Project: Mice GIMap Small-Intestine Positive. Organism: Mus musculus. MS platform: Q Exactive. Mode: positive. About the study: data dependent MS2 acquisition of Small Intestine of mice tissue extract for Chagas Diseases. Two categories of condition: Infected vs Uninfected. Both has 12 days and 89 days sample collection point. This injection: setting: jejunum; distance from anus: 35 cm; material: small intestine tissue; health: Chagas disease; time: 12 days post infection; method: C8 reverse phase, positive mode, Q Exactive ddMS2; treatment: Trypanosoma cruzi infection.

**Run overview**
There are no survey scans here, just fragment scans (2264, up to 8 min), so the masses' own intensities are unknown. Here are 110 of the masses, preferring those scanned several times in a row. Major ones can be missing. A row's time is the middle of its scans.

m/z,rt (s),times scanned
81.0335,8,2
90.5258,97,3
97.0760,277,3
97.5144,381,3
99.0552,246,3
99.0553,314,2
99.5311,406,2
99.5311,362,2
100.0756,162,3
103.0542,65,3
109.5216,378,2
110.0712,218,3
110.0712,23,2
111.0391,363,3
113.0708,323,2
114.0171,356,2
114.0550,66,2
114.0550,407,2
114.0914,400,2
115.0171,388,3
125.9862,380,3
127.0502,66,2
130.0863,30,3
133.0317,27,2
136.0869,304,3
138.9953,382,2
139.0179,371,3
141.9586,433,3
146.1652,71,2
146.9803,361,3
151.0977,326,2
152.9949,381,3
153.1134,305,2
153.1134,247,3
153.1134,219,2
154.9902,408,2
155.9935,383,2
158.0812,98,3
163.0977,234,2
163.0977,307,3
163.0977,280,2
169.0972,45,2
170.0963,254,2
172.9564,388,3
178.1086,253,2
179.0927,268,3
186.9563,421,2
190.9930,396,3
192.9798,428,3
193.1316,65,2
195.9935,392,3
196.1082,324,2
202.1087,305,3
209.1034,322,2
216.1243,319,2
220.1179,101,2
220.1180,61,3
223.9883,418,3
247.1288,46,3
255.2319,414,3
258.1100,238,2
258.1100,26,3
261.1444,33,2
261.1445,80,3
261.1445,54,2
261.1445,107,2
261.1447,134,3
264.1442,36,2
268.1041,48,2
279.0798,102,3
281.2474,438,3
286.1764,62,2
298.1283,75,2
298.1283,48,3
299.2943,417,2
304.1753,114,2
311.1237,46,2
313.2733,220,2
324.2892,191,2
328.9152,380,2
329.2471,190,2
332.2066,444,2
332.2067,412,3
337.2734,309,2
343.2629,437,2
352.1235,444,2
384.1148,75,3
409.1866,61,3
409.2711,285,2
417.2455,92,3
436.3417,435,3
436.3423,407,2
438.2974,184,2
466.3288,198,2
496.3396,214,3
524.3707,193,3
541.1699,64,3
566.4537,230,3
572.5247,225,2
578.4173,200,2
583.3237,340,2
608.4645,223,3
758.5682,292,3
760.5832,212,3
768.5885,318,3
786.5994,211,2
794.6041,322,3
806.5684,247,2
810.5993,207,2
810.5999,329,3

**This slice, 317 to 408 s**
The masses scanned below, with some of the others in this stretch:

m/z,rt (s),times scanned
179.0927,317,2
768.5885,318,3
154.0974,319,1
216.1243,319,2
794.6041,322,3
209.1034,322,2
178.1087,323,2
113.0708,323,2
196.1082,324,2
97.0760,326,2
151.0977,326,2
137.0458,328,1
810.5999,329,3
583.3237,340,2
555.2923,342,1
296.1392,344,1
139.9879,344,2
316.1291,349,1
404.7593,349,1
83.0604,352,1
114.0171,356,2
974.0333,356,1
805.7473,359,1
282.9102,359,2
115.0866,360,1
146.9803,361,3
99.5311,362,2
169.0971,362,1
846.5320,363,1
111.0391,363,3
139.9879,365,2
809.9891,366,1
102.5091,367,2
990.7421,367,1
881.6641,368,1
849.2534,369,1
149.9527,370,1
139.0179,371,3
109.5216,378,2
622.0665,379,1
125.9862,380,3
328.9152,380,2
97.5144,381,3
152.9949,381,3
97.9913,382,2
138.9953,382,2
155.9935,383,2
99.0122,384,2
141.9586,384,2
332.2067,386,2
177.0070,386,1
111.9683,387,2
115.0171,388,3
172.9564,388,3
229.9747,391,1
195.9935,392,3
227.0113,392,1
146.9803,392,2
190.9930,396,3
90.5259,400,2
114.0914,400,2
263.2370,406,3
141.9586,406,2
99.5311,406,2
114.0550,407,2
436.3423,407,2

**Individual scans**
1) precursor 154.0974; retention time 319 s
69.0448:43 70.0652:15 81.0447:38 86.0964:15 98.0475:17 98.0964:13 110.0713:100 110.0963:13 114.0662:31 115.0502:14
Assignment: Best ion formula, uncertain: C7H12N3O+. Estimated probability 0.69.
Assigned peaks:
  69.0448 C3H5N2+ (C4H7NO lost)
  70.0652 C4H8N+ (C3H4N2O lost)
  81.0447 C4H5N2+ (C3H7NO lost)
  86.0964 C5H12N+ (C2N2O lost)
  98.0964 C6H12N+ (CN2O lost)
  110.0713 C5H8N3+ (C2H4O lost)
  114.0662 C4H8N3O+ (C3H4 lost)

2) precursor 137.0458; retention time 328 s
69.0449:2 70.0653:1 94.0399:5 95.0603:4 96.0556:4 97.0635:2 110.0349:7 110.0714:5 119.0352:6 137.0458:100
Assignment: Tentatively Hypoxanthine, Oc1ncnc2nc[nH]c12 (C5H4N4O, [M+H]+). Estimated probability 0.66. Likely class: Imidazopyrimidines.
Candidates for C5H4N4O [M+H]+, with the chance of each:
  Hypoxanthine, Oc1ncnc2nc[nH]c12 66%
  Allopurinol, Oc1ncnc2n[nH]cc12 5%
  something else 29%
Assigned peaks:
  69.0449 C3H5N2+ (C2N2O lost)
  94.0399 C4H4N3+ (HNCO lost)
  110.0349 C4H4N3O+ (HCN lost)
  119.0352 C5H3N4+ (H2O lost)
  137.0458 precursor

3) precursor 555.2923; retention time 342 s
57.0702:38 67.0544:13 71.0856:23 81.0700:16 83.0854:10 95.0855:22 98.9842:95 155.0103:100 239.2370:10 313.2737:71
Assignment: Probably LPI 16:0, C25H49O12P, as [M+H-H2O]+. Estimated probability 0.89.
Assigned peaks:
  57.0702 C4H9+
  67.0544 C5H7+
  71.0856 C5H11+
  81.0700 C6H9+
  83.0854 C6H11+
  95.0855 C7H11+
  98.9842 H4O4P+
  155.0103 C3H8O5P+
  239.2370 C16H31O+
  313.2737 C19H37O3+

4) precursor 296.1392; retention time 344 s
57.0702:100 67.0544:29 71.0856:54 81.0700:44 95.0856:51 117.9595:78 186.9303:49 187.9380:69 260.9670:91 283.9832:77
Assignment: Small ions: 95.0856 C7H11+, 81.0700 C6H9+, 71.0856 C5H11+, 67.0544 C5H7+, 57.0702 C4H9+. Formula: undetermined. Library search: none.

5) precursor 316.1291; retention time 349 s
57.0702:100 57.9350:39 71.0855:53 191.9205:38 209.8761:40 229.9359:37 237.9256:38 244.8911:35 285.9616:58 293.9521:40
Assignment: Small ions: 71.0855 C5H11+, 57.0702 C4H9+. Formula: undetermined. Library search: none.

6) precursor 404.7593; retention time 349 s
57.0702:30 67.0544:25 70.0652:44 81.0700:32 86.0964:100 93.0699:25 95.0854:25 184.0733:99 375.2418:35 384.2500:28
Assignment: Small ions: 95.0854 C7H11+, 93.0699 C7H9+, 86.0964 C5H12N+, 81.0700 C6H9+, 70.0652 C4H8N+, 67.0544 C5H7+, 57.0702 C4H9+. Formula: undetermined. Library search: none.

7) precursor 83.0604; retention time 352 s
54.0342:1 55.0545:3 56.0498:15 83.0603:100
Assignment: C4H7N2+; most likely C4H6N2 as [M+H]+. No structure assigned. Estimated probability 0.88.
Candidates for C4H6N2 [M+H]+, with the chance of each:
  Fomepizole, Cc1cn[nH]c1 18%
  something else 82%
Assigned peaks:
  54.0342 C3H4N+ (CH3N lost)
  56.0498 C3H6N+ (HCN lost)
  83.0603 precursor

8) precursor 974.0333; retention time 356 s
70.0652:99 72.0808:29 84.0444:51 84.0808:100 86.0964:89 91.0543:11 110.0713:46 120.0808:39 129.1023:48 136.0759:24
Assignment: Small ions: 136.0759 C8H10NO+, 129.1023 C6H13N2O+, 120.0808 C8H10N+, 110.0713 C5H8N3+, 91.0543 C7H7+, 86.0964 C5H12N+, 84.0808 C5H10N+, 84.0444 C4H6NO+, 72.0808 C4H10N+, 70.0652 C4H8N+. Formula: undetermined. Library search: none.

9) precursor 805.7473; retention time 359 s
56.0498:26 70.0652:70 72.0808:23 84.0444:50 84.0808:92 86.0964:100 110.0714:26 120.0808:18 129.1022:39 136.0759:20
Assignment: Small ions: 136.0759 C8H10NO+, 129.1022 C6H13N2O+, 120.0808 C8H10N+, 110.0714 C5H8N3+, 86.0964 C5H12N+, 84.0808 C5H10N+, 84.0444 C4H6NO+, 72.0808 C4H10N+, 70.0652 C4H8N+, 56.0498 C3H6N+. Formula: undetermined. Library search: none.

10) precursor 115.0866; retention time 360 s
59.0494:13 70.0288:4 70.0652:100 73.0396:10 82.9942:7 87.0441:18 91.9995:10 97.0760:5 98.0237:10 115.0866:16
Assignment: C5H11N2O+; most likely C5H10N2O as [M+H]+. No structure assigned. Estimated probability 0.84.
Candidates, with the chance of each:
  3-aminopiperidin-2-one, NC1CCCNC1=O as [M+H]+ 16%
  prolinamide, NC(=O)C1CCCN1 as [M+H]+ 7%
  3-amino-5-methylpyrrolidin-2-one, CC1CC(N)C(=O)N1 as [M+H]+ 7%
  Ornithine, NCCCC(N)C(=O)O as [M+H-H2O]+ 6%
  something else 64%
Assigned peaks:
  59.0494 C3H7O+ (C2H4N2 lost)
  70.0288 C3H4NO+ (C2H7N lost)
  70.0652 C4H8N+ (CH3NO lost)
  73.0396 C2H5N2O+ (C3H6 lost)
  97.0760 C5H9N2+ (H2O lost)
  115.0866 precursor

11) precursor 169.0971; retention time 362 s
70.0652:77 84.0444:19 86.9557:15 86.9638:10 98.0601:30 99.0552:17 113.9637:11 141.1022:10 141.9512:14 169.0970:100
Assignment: Tentatively Cyclo(-Ala-Pro), CC1N=C(O)C2CCCN2C1=O (C8H12N2O2, [M+H]+). Estimated probability 0.67.
Candidates for C8H12N2O2 [M+H]+, with the chance of each:
  Cyclo(-Ala-Pro), CC1N=C(O)C2CCCN2C1=O 67%
  3-methyl-6-prop-2-enylpiperazine-2,5-dione, C=CCC1NC(=O)C(C)NC1=O 3%
  something else 30%
Assigned peaks:
  70.0652 C4H8N+ (C4H5NO2 lost)
  84.0444 C4H6NO+ (C4H7NO lost)
  98.0601 C5H8NO+ (C3H5NO lost)
  99.0552 C4H7N2O+ (C4H6O lost)
  141.1022 C7H13N2O+ (CO lost)
  169.0970 precursor

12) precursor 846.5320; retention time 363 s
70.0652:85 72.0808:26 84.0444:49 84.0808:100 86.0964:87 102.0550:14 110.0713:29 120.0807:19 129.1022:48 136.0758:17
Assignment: Small ions: 136.0758 C8H10NO+, 129.1022 C6H13N2O+, 120.0807 C8H10N+, 110.0713 C5H8N3+, 102.0550 C4H8NO2+, 86.0964 C5H12N+, 84.0808 C5H10N+, 84.0444 C4H6NO+, 72.0808 C4H10N+, 70.0652 C4H8N+. Formula: undetermined. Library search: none.

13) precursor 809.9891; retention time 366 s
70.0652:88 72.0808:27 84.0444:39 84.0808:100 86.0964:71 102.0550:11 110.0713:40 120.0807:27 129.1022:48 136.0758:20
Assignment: Small ions: 136.0758 C8H10NO+, 129.1022 C6H13N2O+, 120.0807 C8H10N+, 110.0713 C5H8N3+, 102.0550 C4H8NO2+, 86.0964 C5H12N+, 84.0808 C5H10N+, 84.0444 C4H6NO+, 72.0808 C4H10N+, 70.0652 C4H8N+. Formula: undetermined. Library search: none.

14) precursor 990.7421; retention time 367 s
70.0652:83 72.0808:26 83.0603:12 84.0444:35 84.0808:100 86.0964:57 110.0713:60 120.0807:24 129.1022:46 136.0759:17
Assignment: Small ions: 136.0759 C8H10NO+, 129.1022 C6H13N2O+, 120.0807 C8H10N+, 110.0713 C5H8N3+, 86.0964 C5H12N+, 84.0808 C5H10N+, 84.0444 C4H6NO+, 83.0603 C4H7N2+, 72.0808 C4H10N+, 70.0652 C4H8N+. Formula: undetermined. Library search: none.

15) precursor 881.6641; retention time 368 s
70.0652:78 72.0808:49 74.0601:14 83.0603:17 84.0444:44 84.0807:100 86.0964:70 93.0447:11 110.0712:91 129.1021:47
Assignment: Small ions: 129.1021 C6H13N2O+, 110.0712 C5H8N3+, 93.0447 C5H5N2+, 86.0964 C5H12N+, 84.0807 C5H10N+, 84.0444 C4H6NO+, 83.0603 C4H7N2+, 74.0601 C3H8NO+, 72.0808 C4H10N+, 70.0652 C4H8N+. Formula: undetermined. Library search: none.

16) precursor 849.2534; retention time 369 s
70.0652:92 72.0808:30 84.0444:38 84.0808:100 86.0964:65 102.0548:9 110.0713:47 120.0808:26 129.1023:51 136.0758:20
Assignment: Small ions: 136.0758 C8H10NO+, 129.1023 C6H13N2O+, 120.0808 C8H10N+, 110.0713 C5H8N3+, 102.0548 C4H8NO2+, 86.0964 C5H12N+, 84.0808 C5H10N+, 84.0444 C4H6NO+, 72.0808 C4H10N+, 70.0652 C4H8N+. Formula: undetermined. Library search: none.

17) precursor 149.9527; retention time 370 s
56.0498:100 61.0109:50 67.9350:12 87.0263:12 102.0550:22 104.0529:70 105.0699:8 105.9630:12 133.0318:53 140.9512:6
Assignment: Losses from the precursor: CO2 to 105.9630. Formula: undetermined. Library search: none.

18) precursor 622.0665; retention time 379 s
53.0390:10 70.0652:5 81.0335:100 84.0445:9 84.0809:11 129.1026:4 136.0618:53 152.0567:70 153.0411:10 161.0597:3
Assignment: Small ions: 136.0618 C5H6N5+, 84.0809 C5H10N+, 84.0445 C4H6NO+, 81.0335 C5H5O+, 53.0390 C4H5+. Formula: undetermined. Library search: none.

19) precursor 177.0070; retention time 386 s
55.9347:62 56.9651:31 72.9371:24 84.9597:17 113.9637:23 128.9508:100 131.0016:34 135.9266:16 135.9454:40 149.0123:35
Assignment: Likely inorganic or metal-containing ion. Estimated probability 0.80.

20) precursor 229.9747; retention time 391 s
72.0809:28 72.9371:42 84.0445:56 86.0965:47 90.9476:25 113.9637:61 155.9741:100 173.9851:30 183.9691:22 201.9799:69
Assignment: Probably not a sample metabolite as such: iron adduct ion, FeC6H8NO5+. Estimated probability 0.84.

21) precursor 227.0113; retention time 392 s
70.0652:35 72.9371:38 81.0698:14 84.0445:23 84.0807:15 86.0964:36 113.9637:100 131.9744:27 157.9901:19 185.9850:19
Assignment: Probably not a sample metabolite as such: iron adduct ion, FeC7H11N2O3+. Estimated probability 0.78.

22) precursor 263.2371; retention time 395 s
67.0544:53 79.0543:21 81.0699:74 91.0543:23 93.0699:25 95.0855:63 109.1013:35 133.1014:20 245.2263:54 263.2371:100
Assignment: Ion formula C18H31O+; adduct and structure open. Estimated probability 1.00.
Assigned peaks:
  67.0544 C5H7+
  79.0543 C6H7+
  81.0699 C6H9+
  91.0543 C7H7+
  93.0699 C7H9+
  95.0855 C7H11+
  109.1013 C8H13+
  133.1014 C10H13+
  245.2263 C18H29+ (H2O lost)
  263.2371 precursor

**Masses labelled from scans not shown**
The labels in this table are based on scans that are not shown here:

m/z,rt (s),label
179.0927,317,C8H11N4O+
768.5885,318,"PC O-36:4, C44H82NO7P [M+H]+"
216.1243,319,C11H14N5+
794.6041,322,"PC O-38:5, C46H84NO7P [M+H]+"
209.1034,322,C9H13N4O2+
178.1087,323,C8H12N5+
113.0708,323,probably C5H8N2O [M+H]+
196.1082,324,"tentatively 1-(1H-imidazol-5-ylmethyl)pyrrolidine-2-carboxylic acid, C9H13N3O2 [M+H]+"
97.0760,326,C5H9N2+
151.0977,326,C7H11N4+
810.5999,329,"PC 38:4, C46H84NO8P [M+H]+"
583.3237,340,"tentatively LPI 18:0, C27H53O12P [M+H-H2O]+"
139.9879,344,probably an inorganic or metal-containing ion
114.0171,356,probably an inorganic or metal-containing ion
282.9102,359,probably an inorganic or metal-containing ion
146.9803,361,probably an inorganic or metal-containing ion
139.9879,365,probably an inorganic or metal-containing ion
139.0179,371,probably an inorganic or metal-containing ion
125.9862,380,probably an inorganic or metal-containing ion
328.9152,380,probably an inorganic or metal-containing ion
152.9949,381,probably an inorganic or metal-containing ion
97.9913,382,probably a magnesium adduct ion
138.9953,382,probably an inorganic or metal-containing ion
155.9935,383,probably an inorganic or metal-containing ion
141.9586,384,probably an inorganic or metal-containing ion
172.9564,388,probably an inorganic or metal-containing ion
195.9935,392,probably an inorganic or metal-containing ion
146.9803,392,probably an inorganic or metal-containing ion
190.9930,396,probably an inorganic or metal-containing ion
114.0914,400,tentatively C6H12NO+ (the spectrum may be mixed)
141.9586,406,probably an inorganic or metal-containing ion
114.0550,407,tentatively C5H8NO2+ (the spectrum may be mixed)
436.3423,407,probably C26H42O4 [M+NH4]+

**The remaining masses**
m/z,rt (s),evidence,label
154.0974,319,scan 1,tentatively C7H12N3O+
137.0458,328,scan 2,"tentatively Hypoxanthine, C5H4N4O [M+H]+"
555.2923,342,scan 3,"likely LPI 16:0, C25H49O12P [M+H-H2O]+"
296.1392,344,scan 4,unassigned
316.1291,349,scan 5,unassigned
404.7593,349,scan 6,unassigned
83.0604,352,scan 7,probably C4H6N2 [M+H]+
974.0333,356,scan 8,unassigned
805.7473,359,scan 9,unassigned
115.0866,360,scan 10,probably C5H10N2O [M+H]+
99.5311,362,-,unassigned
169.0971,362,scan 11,"tentatively Cyclo(-Ala-Pro), C8H12N2O2 [M+H]+"
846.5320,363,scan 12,unassigned
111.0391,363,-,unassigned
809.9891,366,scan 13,unassigned
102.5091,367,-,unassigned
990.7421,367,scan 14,unassigned
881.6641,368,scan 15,unassigned
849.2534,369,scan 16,unassigned
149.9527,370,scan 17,unassigned
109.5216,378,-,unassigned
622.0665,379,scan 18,unassigned
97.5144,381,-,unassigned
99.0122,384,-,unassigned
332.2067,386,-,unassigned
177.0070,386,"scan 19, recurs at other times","probably an inorganic or metal-containing ion (perhaps background, or a peak's tail)"
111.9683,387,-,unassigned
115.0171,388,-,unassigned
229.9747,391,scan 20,probably an iron adduct ion
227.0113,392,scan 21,probably an iron adduct ion
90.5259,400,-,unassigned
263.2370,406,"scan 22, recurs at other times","C18H31O+ (perhaps background, or a peak's tail)"
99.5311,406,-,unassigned